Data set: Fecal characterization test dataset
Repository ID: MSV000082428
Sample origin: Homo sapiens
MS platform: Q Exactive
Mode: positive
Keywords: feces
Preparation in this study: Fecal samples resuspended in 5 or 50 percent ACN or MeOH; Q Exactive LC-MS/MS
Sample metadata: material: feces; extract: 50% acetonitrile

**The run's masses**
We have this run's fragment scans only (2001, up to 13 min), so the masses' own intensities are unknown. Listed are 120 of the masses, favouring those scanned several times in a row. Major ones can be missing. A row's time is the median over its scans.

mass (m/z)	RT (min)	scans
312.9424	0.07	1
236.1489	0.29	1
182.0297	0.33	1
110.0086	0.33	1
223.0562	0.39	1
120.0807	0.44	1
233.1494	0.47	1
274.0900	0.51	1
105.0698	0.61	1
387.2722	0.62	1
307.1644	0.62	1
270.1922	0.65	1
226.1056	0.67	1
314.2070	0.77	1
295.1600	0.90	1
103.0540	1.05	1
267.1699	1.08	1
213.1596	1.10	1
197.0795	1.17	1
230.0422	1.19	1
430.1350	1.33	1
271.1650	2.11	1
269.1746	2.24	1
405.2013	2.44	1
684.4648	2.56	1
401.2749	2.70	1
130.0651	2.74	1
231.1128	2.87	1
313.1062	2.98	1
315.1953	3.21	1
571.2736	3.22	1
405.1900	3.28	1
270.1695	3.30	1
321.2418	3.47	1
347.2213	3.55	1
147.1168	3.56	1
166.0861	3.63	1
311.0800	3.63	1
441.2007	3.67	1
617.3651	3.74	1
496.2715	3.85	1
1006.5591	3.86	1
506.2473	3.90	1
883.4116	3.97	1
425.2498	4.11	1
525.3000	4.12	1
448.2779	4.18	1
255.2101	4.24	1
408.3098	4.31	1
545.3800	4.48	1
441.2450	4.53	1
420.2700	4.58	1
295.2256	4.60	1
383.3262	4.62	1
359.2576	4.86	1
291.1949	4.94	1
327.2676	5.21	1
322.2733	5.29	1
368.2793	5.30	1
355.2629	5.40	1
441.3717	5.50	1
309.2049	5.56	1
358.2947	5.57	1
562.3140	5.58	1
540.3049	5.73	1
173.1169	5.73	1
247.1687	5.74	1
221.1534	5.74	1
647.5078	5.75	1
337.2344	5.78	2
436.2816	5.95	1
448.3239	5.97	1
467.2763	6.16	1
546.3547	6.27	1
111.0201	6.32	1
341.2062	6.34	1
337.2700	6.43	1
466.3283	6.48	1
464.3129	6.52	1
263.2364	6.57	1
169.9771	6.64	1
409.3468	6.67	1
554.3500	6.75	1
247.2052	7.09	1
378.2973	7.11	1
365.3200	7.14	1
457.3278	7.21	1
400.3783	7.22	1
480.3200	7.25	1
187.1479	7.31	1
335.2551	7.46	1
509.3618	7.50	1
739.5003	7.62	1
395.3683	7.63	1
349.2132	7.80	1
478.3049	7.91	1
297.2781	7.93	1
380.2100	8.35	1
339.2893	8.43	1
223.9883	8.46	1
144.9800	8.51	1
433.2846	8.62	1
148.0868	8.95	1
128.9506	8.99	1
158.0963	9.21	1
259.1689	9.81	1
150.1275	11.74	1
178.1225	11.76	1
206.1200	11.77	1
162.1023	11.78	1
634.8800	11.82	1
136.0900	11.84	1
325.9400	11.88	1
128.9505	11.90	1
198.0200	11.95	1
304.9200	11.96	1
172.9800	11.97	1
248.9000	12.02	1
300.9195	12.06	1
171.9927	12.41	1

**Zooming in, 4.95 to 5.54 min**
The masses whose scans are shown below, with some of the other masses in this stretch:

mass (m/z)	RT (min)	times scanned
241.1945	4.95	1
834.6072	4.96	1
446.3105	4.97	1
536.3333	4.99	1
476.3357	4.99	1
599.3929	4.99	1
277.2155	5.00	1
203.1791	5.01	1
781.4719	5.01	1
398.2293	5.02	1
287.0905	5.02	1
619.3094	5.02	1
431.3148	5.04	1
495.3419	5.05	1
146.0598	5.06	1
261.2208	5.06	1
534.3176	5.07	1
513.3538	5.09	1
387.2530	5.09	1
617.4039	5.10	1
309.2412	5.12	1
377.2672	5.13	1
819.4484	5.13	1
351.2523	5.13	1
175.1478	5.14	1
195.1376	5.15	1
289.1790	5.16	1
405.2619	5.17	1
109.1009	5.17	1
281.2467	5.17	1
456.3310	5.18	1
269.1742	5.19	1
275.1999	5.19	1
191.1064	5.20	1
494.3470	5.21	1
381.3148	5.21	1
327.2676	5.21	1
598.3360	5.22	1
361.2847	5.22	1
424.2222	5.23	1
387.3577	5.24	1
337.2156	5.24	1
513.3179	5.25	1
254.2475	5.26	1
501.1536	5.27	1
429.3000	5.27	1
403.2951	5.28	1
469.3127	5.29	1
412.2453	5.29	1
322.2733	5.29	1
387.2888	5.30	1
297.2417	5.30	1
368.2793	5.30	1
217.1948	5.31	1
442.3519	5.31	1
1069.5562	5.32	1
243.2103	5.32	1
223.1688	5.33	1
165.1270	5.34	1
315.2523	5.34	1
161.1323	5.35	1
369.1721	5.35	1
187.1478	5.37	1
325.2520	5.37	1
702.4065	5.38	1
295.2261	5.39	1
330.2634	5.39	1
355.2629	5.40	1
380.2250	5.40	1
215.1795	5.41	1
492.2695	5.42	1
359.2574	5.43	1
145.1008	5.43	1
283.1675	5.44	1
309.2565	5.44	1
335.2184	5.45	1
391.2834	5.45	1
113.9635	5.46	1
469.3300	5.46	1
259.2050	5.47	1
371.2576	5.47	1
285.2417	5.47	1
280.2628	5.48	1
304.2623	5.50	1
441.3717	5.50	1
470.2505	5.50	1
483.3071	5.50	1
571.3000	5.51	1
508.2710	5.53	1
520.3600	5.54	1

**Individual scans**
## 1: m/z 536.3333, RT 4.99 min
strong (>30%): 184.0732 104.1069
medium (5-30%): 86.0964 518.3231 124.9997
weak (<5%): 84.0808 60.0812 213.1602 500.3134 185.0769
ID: Tentatively the lipid LPC 18:2;O (C26H50NO8P, [M+H]+). Estimated probability 0.94.
Assigned peaks: 60.0812 C3H10N+; 84.0808 C5H10N+; 86.0964 C5H12N+; 104.1069 C5H14NO+; 124.9997 C2H6O4P+; 184.0732 C5H15NO4P+; 518.3231 C26H49NO7P+ (H2O lost)

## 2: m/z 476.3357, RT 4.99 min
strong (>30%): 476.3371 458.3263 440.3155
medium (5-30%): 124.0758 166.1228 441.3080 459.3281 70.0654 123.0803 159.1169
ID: Ion formula C28H46NO5+; adduct and structure open. Estimated probability 0.98.
Assigned peaks: 70.0654 C4H8N+; 123.0803 C8H11O+; 124.0758 C7H10NO+; 159.1169 C12H15+; 166.1228 C10H16NO+; 440.3155 C28H42NO3+ (2 H2O lost); 458.3263 C28H44NO4+ (H2O lost); 476.3371 precursor

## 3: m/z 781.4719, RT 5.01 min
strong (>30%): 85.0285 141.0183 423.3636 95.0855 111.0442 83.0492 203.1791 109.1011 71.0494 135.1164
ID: Ion C42H69O13+, likely [M+H]+ of C42H68O13; structure open. Estimated probability 0.91.
Assigned peaks: 71.0494 C4H7O+; 83.0492 C5H7O+; 85.0285 C4H5O2+; 95.0855 C7H11+; 109.1011 C8H13+; 111.0442 C6H7O2+; 135.1164 C10H15+; 141.0183 C6H5O4+; 203.1791 C15H23+; 423.3636 C30H47O+

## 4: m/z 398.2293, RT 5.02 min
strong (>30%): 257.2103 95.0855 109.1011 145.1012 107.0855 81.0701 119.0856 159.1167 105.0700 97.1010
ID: Level 3: LPE 12:0 | C17H36NO7P | [M+H]+. The spectrum gives chain length, not branching or attachment site.
Assigned peaks: 81.0701 C6H9+; 95.0855 C7H11+; 97.1010 C7H13+; 105.0700 C8H9+; 107.0855 C8H11+; 109.1011 C8H13+; 119.0856 C9H11+; 145.1012 C11H13+; 159.1167 C12H15+; 257.2103 C15H29O3+ (C2H8NO4P lost)

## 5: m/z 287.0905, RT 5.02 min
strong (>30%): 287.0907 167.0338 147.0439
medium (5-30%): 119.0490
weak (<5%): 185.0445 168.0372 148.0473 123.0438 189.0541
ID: [M+H]+ of Sakuranetin (C16H14O5); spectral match. c1c(OC)cc2c(c1O)C(=O)CC(c1ccc(O)cc1)O2 Stereochemistry is not determined. Compound class: Flavonoids.
Assigned peaks: 119.0490 C8H7O+ (C8H8O4 lost); 123.0438 C7H7O2+ (C9H8O3 lost); 147.0439 C9H7O2+ (C7H8O3 lost); 167.0338 C8H7O4+ (C8H8O lost); 287.0907 precursor

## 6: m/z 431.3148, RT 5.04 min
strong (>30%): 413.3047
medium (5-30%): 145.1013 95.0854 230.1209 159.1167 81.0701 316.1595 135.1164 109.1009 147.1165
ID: Ion formula C27H43O4+; adduct and structure open. Estimated probability 1.00. Class: Steroids and steroid derivatives.
Assigned peaks: 81.0701 C6H9+; 95.0854 C7H11+; 109.1009 C8H13+; 135.1164 C10H15+; 145.1013 C11H13+; 147.1165 C11H15+; 159.1167 C12H15+; 413.3047 C27H41O3+ (H2O lost)

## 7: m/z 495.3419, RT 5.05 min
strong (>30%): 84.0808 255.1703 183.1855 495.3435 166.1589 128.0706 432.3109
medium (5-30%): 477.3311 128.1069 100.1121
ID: Ion formula C27H47N2O6+; adduct and structure open. Estimated probability 0.93. Class: Carboxylic acids and derivatives.
Assigned peaks: 84.0808 C5H10N+; 100.1121 C6H14N+; 128.0706 C6H10NO2+; 128.1069 C7H14NO+; 166.1589 C11H20N+; 183.1855 C11H23N2+; 255.1703 C13H23N2O3+; 432.3109 C26H42NO4+ (CH5NO2 lost); 477.3311 C27H45N2O5+ (H2O lost); 495.3435 precursor

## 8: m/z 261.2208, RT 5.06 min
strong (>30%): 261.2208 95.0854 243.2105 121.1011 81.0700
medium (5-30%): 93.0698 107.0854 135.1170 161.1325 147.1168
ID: Tentatively the lipid FA 18:3 (C18H30O2, [M+H-H2O]+). Estimated probability 0.53.
Assigned peaks: 81.0700 C6H9+ (C12H20O lost); 93.0698 C7H9+ (C11H20O lost); 95.0854 C7H11+ (C11H18O lost); 107.0854 C8H11+ (C10H18O lost); 121.1011 C9H13+ (C9H16O lost); 135.1170 C10H15+ (C8H14O lost); 147.1168 C11H15+ (C7H14O lost); 161.1325 C12H17+ (C6H12O lost); 243.2105 C18H27+ (H2O lost); 261.2208 precursor

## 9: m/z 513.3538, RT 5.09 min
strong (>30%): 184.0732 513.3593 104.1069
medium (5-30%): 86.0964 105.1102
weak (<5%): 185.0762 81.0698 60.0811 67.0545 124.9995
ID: Low-mass fragments fit 104.1069 C5H14NO+, 86.0964 C5H12N+. Possible markers: 104.1069 (choline). No confident formula. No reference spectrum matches.

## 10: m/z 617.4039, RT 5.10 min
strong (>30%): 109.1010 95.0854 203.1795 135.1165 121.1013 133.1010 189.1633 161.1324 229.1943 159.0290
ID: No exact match. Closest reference: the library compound, CC(=O)OCC1(C)C(OC(C)=O)CCC2(C)CC3CCC4=C(CC(=O)C5C4(C)CCC(OC(C)=O)C5(C)C)CC3(C)CC21 ([M+H]+ 599.3942), shifted by +18.0106 (+H2O). Ion formula C36H57O8+. Reads as water added: a hydrated form, or a less dehydrated ion of the same compound.
Assigned peaks: 95.0854 C7H11+; 109.1010 C8H13+; 121.1013 C9H13+; 133.1010 C10H13+; 135.1165 C10H15+; 159.0290 C6H7O5+; 161.1324 C12H17+; 189.1633 C14H21+; 203.1795 C15H23+; 229.1943 C17H25+

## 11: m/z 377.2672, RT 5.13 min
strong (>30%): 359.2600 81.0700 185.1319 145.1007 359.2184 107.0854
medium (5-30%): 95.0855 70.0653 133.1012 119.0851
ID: Low-mass fragments fit 145.1007 C11H13+, 133.1012 C10H13+, 119.0851 C9H11+, 107.0854 C8H11+, 95.0855 C7H11+, 81.0700 C6H9+, 70.0653 C4H8N+. Possible markers: 70.0653 (proline immonium). No confident formula. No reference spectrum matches.

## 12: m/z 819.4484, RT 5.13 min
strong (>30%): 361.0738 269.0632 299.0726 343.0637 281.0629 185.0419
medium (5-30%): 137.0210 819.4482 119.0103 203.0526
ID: Ion C42H68NaO14+, likely [M+Na]+ of C42H68O14; structure open. Estimated probability 0.99. Class: Prenol lipids.
Assigned peaks: 119.0103 C5H4NaO2+; 137.0210 C5H6NaO3+; 185.0419 C6H10NaO5+; 203.0526 C6H12NaO6+; 269.0632 C10H14NaO7+; 281.0629 C11H14NaO7+; 299.0726 C11H16NaO8+; 343.0637 C12H16NaO10+; 361.0738 C12H18NaO11+; 819.4482 precursor
Candidates for C42H68O14 [M+Na]+, with the chance of each: Soyasaponin III, CC1(C)CC(O)C2(C)CCC3(C)C(=CCC4C5(C)CCC(OC6OC(C(=O)O)C(O)C(O)C6OC6OC(CO)C(O)C(O)C6O)C(C)(CO)C5CCC43C)C2C1: 47%; CC1(C)CCC2(CO)C(O)CC3(C)C(=CCC4C5(C)CCC(OC6OC(C(=O)O)C(O)C(O)C6OC6OC(CO)C(O)C(O)C6O)C(C)(C)C5CCC43C)C2C1: 5%; CC1(C)CCC2(C(=O)O)CCC3(C)C(CCC4C5(C)CCCC(C)(OC6OC(C(=O)O)C(O)C(O)C6OC6OC(CO)C(O)C(O)C6O)C5CCC43C)C2(C)C1: 4%; something else: 44%

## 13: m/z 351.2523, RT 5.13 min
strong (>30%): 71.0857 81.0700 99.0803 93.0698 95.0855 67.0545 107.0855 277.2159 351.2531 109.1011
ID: Ion formula C21H35O4+; adduct and structure open. Estimated probability 1.00.
Assigned peaks: 67.0545 C5H7+; 71.0857 C5H11+; 81.0700 C6H9+; 93.0698 C7H9+; 95.0855 C7H11+; 99.0803 C6H11O+; 107.0855 C8H11+; 109.1011 C8H13+; 277.2159 C18H29O2+ (C3H6O2 lost); 351.2531 precursor

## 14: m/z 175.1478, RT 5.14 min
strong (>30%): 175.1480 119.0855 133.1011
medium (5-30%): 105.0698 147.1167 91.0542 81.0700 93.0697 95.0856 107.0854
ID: Ion formula C13H19+; adduct and structure open. Estimated probability 1.00.
Assigned peaks: 81.0700 C6H9+ (C7H10 lost); 91.0542 C7H7+ (C6H12 lost); 93.0697 C7H9+ (C6H10 lost); 95.0856 C7H11+ (C6H8 lost); 105.0698 C8H9+ (C5H10 lost); 107.0854 C8H11+ (C5H8 lost); 119.0855 C9H11+ (C4H8 lost); 133.1011 C10H13+ (C3H6 lost); 147.1167 C11H15+ (C2H4 lost); 175.1480 precursor
Candidates for C13H20O [M+H-H2O]+, with the chance of each: 2,5,5-trimethyl-1,3,6,7-tetrahydronaphthalen-2-ol, CC1(O)CC=C2C(=CCCC2(C)C)C1: 12%; CC1=CC2=CC(O)CC(C)(C)C2CC1 (in silico): 3%; something else: 85%

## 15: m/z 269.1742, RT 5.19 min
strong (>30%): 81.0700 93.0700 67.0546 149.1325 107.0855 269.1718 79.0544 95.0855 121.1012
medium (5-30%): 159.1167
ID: Ion formula C15H25O4+; adduct and structure open. Estimated probability 1.00.
Assigned peaks: 67.0546 C5H7+; 79.0544 C6H7+ (C9H18O4 lost); 81.0700 C6H9+ (C9H16O4 lost); 93.0700 C7H9+ (C8H16O4 lost); 95.0855 C7H11+ (C8H14O4 lost); 107.0855 C8H11+ (C7H14O4 lost); 121.1012 C9H13+ (C6H12O4 lost); 149.1325 C11H17+ (C4H8O4 lost); 159.1167 C12H15+; 269.1718 precursor

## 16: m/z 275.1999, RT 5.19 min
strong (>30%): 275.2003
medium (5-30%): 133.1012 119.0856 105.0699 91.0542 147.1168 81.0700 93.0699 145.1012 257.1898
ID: Ion formula C18H27O2+; adduct and structure open. Estimated probability 1.00. Class: Fatty Acyls.
Assigned peaks: 81.0700 C6H9+ (C12H18O2 lost); 91.0542 C7H7+ (C11H20O2 lost); 93.0699 C7H9+ (C11H18O2 lost); 105.0699 C8H9+ (C10H18O2 lost); 119.0856 C9H11+ (C9H16O2 lost); 133.1012 C10H13+ (C8H14O2 lost); 145.1012 C11H13+ (C7H14O2 lost); 147.1168 C11H15+ (C7H12O2 lost); 257.1898 C18H25O+ (H2O lost); 275.2003 precursor

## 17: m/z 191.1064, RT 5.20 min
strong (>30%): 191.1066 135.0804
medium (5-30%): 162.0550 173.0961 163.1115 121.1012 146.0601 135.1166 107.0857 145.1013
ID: Ion formula C12H15O2+; adduct and structure open. Estimated probability 0.99.
Assigned peaks: 107.0857 C8H11+ (C4H4O2 lost); 121.1012 C9H13+ (C3H2O2 lost); 135.0804 C9H11O+ (C3H4O lost); 135.1166 C10H15+ (C2O2 lost); 145.1013 C11H13+ (CH2O2 lost); 163.1115 C11H15O+ (CO lost); 173.0961 C12H13O+ (H2O lost); 191.1066 precursor

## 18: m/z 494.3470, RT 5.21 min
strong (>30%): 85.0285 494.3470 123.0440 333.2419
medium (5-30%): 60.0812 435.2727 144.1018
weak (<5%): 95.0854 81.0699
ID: CAR 21:4;O2, C28H47NO6, [M+H]+; acylcarnitine by its class-specific fragments.
Assigned peaks: 60.0812 C3H10N+; 85.0285 C4H5O2+; 95.0854 C7H11+; 123.0440 C7H7O2+; 144.1018 C7H14NO2+; 333.2419 C21H33O3+ (C7H15NO3 lost); 435.2727 C25H39O6+ (C3H9N lost); 494.3470 precursor

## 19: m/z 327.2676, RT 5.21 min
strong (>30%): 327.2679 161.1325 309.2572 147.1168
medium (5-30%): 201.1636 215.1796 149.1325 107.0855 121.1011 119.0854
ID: Ion formula C23H35O+; adduct and structure open. Estimated probability 1.00. Class: Steroids and steroid derivatives.
Assigned peaks: 107.0855 C8H11+; 119.0854 C9H11+; 121.1011 C9H13+; 147.1168 C11H15+ (C12H20O lost); 149.1325 C11H17+ (C12H18O lost); 161.1325 C12H17+ (C11H18O lost); 201.1636 C15H21+ (C8H14O lost); 215.1796 C16H23+ (C7H12O lost); 309.2572 C23H33+ (H2O lost); 327.2679 precursor
Candidates for C23H34O [M+H]+, with the chance of each: C=C1C=CCC23CCC4C(CCC5CC(O)CCC54C)C2CCC13: 7%; C#CC(C)C1CCC2C3CC=C4CC(O)CCC4(C)C3CCC12C: 6%; CC1CC(O)CC2CCC3=C4CCC5CCCCC5C4=CCC3C12: 3%; something else: 84%

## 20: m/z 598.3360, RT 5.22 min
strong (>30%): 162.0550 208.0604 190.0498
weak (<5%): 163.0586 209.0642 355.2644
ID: Candidate ion formulas, none certain: C34H48NO8+ 0.82. Under C34H48NO8+: fragments: 208.0604 C10H10NO4+, 190.0498 C10H8NO3+, 162.0550 C9H8NO2+. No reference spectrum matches.

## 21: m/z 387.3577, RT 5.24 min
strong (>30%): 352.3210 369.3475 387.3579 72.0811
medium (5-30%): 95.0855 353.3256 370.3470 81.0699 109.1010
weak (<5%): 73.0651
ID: Ion C22H47N2O3+, likely [M+H]+ of C22H46N2O3; structure open. Estimated probability 0.99.
Assigned peaks: 72.0811 C4H10N+; 73.0651 C4H9O+; 81.0699 C6H9+; 95.0855 C7H11+; 109.1010 C8H13+; 352.3210 C22H42NO2+ (H2O + NH3 lost); 369.3475 C22H45N2O2+ (H2O lost); 387.3579 precursor
Candidates for C22H46N2O3 [M+H]+, with the chance of each: CCCCCCCCC(O)C(O)CCCCCCCC(=O)NCCCCN (in silico): 11%; something else: 89%

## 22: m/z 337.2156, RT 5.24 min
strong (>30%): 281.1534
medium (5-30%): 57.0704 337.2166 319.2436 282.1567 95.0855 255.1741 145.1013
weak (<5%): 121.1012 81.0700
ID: Ion formula C23H29O2+; adduct and structure open. Estimated probability 0.98.
Assigned peaks: 57.0704 C4H9+; 81.0700 C6H9+; 95.0855 C7H11+; 121.1012 C9H13+; 145.1013 C11H13+ (C12H16O2 lost); 255.1741 C18H23O+ (C5H6O lost); 281.1534 C19H21O2+ (C4H8 lost); 337.2166 precursor

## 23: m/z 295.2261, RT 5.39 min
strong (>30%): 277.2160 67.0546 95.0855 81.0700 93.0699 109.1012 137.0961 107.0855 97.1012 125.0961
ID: Ion formula C18H31O3+; adduct and structure open. Estimated probability 1.00.
Assigned peaks: 67.0546 C5H7+; 81.0700 C6H9+; 93.0699 C7H9+; 95.0855 C7H11+; 97.1012 C7H13+ (C11H18O3 lost); 107.0855 C8H11+ (C10H20O3 lost); 109.1012 C8H13+ (C10H18O3 lost); 125.0961 C8H13O+ (C10H18O2 lost); 137.0961 C9H13O+ (C9H18O2 lost); 277.2160 C18H29O2+ (H2O lost)

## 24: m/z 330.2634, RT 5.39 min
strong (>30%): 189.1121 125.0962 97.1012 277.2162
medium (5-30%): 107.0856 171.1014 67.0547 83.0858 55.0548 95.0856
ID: Ion formula C18H36NO4+; adduct and structure open. Estimated probability 1.00. Class: Fatty Acyls.
Assigned peaks: 55.0548 C4H7+; 67.0547 C5H7+; 83.0858 C6H11+; 95.0856 C7H11+; 97.1012 C7H13+; 107.0856 C8H11+; 125.0962 C8H13O+; 171.1014 C9H15O3+ (C9H21NO lost); 189.1121 C9H17O4+ (C9H19N lost); 277.2162 C18H29O2+ (2 H2O + NH3 lost)

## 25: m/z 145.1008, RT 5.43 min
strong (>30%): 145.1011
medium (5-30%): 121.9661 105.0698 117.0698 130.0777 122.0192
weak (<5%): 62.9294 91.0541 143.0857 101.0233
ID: Ion formula C11H13+; adduct and structure open.

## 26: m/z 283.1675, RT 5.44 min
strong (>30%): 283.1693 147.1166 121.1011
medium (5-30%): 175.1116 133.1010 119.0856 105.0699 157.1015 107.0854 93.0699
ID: Low-mass fragments fit 157.1015 C12H13+, 147.1166 C11H15+, 133.1010 C10H13+, 121.1011 C9H13+, 119.0856 C9H11+, 107.0854 C8H11+, 105.0699 C8H9+, 93.0699 C7H9+. No confident formula. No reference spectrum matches.

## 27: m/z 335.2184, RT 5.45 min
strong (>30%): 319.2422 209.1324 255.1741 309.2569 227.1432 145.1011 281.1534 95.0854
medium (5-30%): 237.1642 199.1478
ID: Tentative composition C18H32NaO4+. The call may need more than this one scan. Estimated probability 0.56.
Assigned peaks: 95.0854 C7H11+; 145.1011 C11H13+; 199.1478 C15H19+

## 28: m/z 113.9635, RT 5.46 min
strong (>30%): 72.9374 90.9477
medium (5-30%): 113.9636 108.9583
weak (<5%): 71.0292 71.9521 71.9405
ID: Probably not a sample metabolite as such: iron adduct ion, FeC2H4NO+. Estimated probability 0.97.

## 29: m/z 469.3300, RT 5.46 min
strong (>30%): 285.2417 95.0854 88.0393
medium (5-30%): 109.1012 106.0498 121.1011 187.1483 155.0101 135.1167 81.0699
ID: Ion formula C30H45O4+; adduct and structure open. A better scan would help confirm this. Estimated probability 0.96.
Assigned peaks: 81.0699 C6H9+; 95.0854 C7H11+; 109.1012 C8H13+; 121.1011 C9H13+; 135.1167 C10H15+; 187.1483 C14H19+; 285.2417 C17H33O3+ (C13H12O lost)

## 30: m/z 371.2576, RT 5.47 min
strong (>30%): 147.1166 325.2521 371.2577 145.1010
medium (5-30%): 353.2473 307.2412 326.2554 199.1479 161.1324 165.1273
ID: Ion formula C24H35O3+; adduct and structure open. Estimated probability 1.00. Class: Steroids and steroid derivatives.
Assigned peaks: 145.1010 C11H13+; 147.1166 C11H15+; 161.1324 C12H17+; 165.1273 C11H17O+; 199.1479 C15H19+ (C9H16O3 lost); 307.2412 C23H31+ (CH2O2 + H2O lost); 325.2521 C23H33O+ (CH2O2 lost); 353.2473 C24H33O2+ (H2O lost); 371.2577 precursor

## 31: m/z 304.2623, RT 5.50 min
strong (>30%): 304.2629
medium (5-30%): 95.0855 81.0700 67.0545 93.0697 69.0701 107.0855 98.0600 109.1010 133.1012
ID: Tentative composition C20H34NO+. Estimated probability 0.78.
Assigned peaks: 67.0545 C5H7+; 69.0701 C5H9+; 81.0700 C6H9+; 93.0697 C7H9+; 95.0855 C7H11+; 98.0600 C5H8NO+; 107.0855 C8H11+ (C12H23NO lost); 109.1010 C8H13+ (C12H21NO lost); 133.1012 C10H13+ (C10H21NO lost); 304.2629 precursor

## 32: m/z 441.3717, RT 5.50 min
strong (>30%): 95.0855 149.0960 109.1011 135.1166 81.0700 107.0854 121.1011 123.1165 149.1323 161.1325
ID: Ion C30H49O2+, likely [M+H]+ of C30H48O2; structure open. Estimated probability 0.82. Class: Prenol lipids.
Assigned peaks: 81.0700 C6H9+; 95.0855 C7H11+; 107.0854 C8H11+; 109.1011 C8H13+; 121.1011 C9H13+; 123.1165 C9H15+; 135.1166 C10H15+; 149.0960 C10H13O+; 149.1323 C11H17+; 161.1325 C12H17+
Candidates for C30H48O2 [M+H]+, with the chance of each: allobetulone, CC1(C)CCC23CCC4(C)C(CCC5C6(C)CCC(=O)C(C)(C)C6CCC54C)C2C1OC3: 8%; Canophyllal, CC1C(=O)CCC2C1(C)CCC1C2(C)CCC2(C)C3CC(C)(C)CCC3(C=O)CCC12C: 6%; something else: 86%

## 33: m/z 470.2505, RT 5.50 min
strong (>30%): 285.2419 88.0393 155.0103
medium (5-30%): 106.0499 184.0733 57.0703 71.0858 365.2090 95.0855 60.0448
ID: Tentatively the lipid LPS 14:0 (C20H40NO9P, [M+H]+). Estimated probability 0.58.
Assigned peaks: 57.0703 C4H9+; 60.0448 C2H6NO+; 71.0858 C5H11+; 88.0393 C3H6NO2+; 95.0855 C7H11+; 106.0499 C3H8NO3+; 155.0103 C3H8O5P+; 184.0733 C5H15NO4P+; 285.2419 C17H33O3+ (C3H8NO6P lost); 365.2090 C17H34O6P+ (C3H7NO3 lost)

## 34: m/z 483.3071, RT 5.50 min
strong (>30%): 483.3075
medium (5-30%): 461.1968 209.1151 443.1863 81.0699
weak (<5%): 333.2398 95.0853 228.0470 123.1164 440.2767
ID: Low-mass fragments fit 123.1164 C9H15+, 95.0853 C7H11+, 81.0699 C6H9+. No confident formula. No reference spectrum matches.

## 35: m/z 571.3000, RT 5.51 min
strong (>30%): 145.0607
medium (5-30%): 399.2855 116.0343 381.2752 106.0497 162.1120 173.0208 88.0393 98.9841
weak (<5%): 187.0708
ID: Tentative composition C24H48N2O11P+. Estimated probability 0.66. Class: Carboxylic acids and derivatives.
Assigned peaks: 88.0393 C3H6NO2+; 98.9841 H4O4P+; 106.0497 C3H8NO3+; 116.0343 C4H6NO3+; 145.0607 C5H9N2O3+; 162.1120 C7H16NO3+; 173.0208 C3H10O6P+; 187.0708 C7H11N2O4+

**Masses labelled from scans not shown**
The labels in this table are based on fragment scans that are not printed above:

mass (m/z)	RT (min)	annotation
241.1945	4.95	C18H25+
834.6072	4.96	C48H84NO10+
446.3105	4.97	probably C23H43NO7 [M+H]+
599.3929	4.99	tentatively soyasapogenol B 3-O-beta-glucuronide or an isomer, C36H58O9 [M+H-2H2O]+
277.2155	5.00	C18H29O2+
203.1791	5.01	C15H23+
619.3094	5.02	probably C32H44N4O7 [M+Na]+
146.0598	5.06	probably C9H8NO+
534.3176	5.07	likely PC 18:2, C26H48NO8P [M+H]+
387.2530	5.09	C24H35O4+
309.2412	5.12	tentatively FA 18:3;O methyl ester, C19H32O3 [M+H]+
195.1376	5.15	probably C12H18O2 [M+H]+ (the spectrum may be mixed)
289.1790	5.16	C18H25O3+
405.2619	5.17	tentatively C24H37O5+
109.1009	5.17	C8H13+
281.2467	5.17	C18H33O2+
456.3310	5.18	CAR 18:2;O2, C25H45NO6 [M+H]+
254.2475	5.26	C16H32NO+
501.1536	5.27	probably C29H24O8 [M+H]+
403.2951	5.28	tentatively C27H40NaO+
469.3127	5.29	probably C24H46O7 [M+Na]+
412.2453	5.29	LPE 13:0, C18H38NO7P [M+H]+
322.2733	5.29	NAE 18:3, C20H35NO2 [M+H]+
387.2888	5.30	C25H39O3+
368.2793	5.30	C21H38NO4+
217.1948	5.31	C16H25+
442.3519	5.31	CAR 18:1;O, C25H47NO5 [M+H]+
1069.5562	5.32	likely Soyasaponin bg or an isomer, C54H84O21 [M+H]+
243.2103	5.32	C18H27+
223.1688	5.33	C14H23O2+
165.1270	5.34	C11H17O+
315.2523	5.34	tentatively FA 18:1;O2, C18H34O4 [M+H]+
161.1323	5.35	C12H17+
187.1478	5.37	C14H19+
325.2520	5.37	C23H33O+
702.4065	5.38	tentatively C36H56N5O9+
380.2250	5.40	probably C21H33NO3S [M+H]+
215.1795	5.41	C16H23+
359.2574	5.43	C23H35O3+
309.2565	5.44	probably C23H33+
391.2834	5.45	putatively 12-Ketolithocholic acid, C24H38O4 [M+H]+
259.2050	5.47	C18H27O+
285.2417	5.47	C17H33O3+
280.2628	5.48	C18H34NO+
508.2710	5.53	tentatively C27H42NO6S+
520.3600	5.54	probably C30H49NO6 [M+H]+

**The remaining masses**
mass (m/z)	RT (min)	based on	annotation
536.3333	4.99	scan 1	tentatively LPC 18:2;O, C26H50NO8P [M+H]+
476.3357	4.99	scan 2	C28H46NO5+
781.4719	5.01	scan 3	probably C42H68O13 [M+H]+
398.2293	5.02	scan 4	LPE 12:0, C17H36NO7P [M+H]+
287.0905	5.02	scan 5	putatively Sakuranetin, C16H14O5 [M+H]+
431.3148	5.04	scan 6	C27H43O4+
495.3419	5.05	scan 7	C27H47N2O6+
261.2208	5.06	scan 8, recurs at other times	tentatively FA 18:3, C18H30O2 [M+H-H2O]+ (perhaps background, or a peak's tail)
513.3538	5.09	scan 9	unknown
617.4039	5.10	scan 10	C36H57O8+
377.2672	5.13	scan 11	unknown
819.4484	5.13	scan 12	probably C42H68O14 [M+Na]+
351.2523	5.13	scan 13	C21H35O4+
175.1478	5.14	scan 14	C13H19+
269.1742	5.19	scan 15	C15H25O4+
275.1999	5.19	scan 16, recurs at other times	C18H27O2+ (perhaps background, or a peak's tail)
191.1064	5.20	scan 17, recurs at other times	C12H15O2+ (perhaps background, or a peak's tail)
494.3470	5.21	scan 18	CAR 21:4;O2, C28H47NO6 [M+H]+
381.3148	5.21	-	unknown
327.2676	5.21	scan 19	C23H35O+
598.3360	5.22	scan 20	unknown
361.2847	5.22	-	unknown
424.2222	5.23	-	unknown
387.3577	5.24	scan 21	probably C22H46N2O3 [M+H]+
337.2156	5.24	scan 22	C23H29O2+
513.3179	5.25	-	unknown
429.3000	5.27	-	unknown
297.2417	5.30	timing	probably [M+H-H2O]+ of the molecule that gives 315.2523 (tentatively FA 18:1;O2)
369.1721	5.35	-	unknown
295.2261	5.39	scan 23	C18H31O3+
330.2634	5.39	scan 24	C18H36NO4+
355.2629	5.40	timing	probably [M+H-2H2O]+ of the molecule that gives 391.2834 (putatively 12-Ketolithocholic acid)
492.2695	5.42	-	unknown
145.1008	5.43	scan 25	probably C11H13+
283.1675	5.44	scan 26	unknown
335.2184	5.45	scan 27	tentatively C18H32NaO4+
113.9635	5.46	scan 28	probably an iron adduct ion
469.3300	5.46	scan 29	probably C30H45O4+
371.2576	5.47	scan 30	C24H35O3+
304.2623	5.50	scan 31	tentatively C20H34NO+
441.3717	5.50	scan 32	probably C30H48O2 [M+H]+
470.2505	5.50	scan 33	tentatively LPS 14:0, C20H40NO9P [M+H]+
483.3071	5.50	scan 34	unknown
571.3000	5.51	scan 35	tentatively C24H48N2O11P+

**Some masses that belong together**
- At 5.34 min, 2 masses probably come from one molecule, tentatively FA 18:1;O2 (C18H34O4): 315.2523 [M+H]+ and 297.2417 [M+H-H2O]+.
- At 5.45 min, 2 masses probably come from one molecule, putatively 12-Ketolithocholic acid (C24H38O4): 391.2834 [M+H]+ and 355.2629 [M+H-2H2O]+.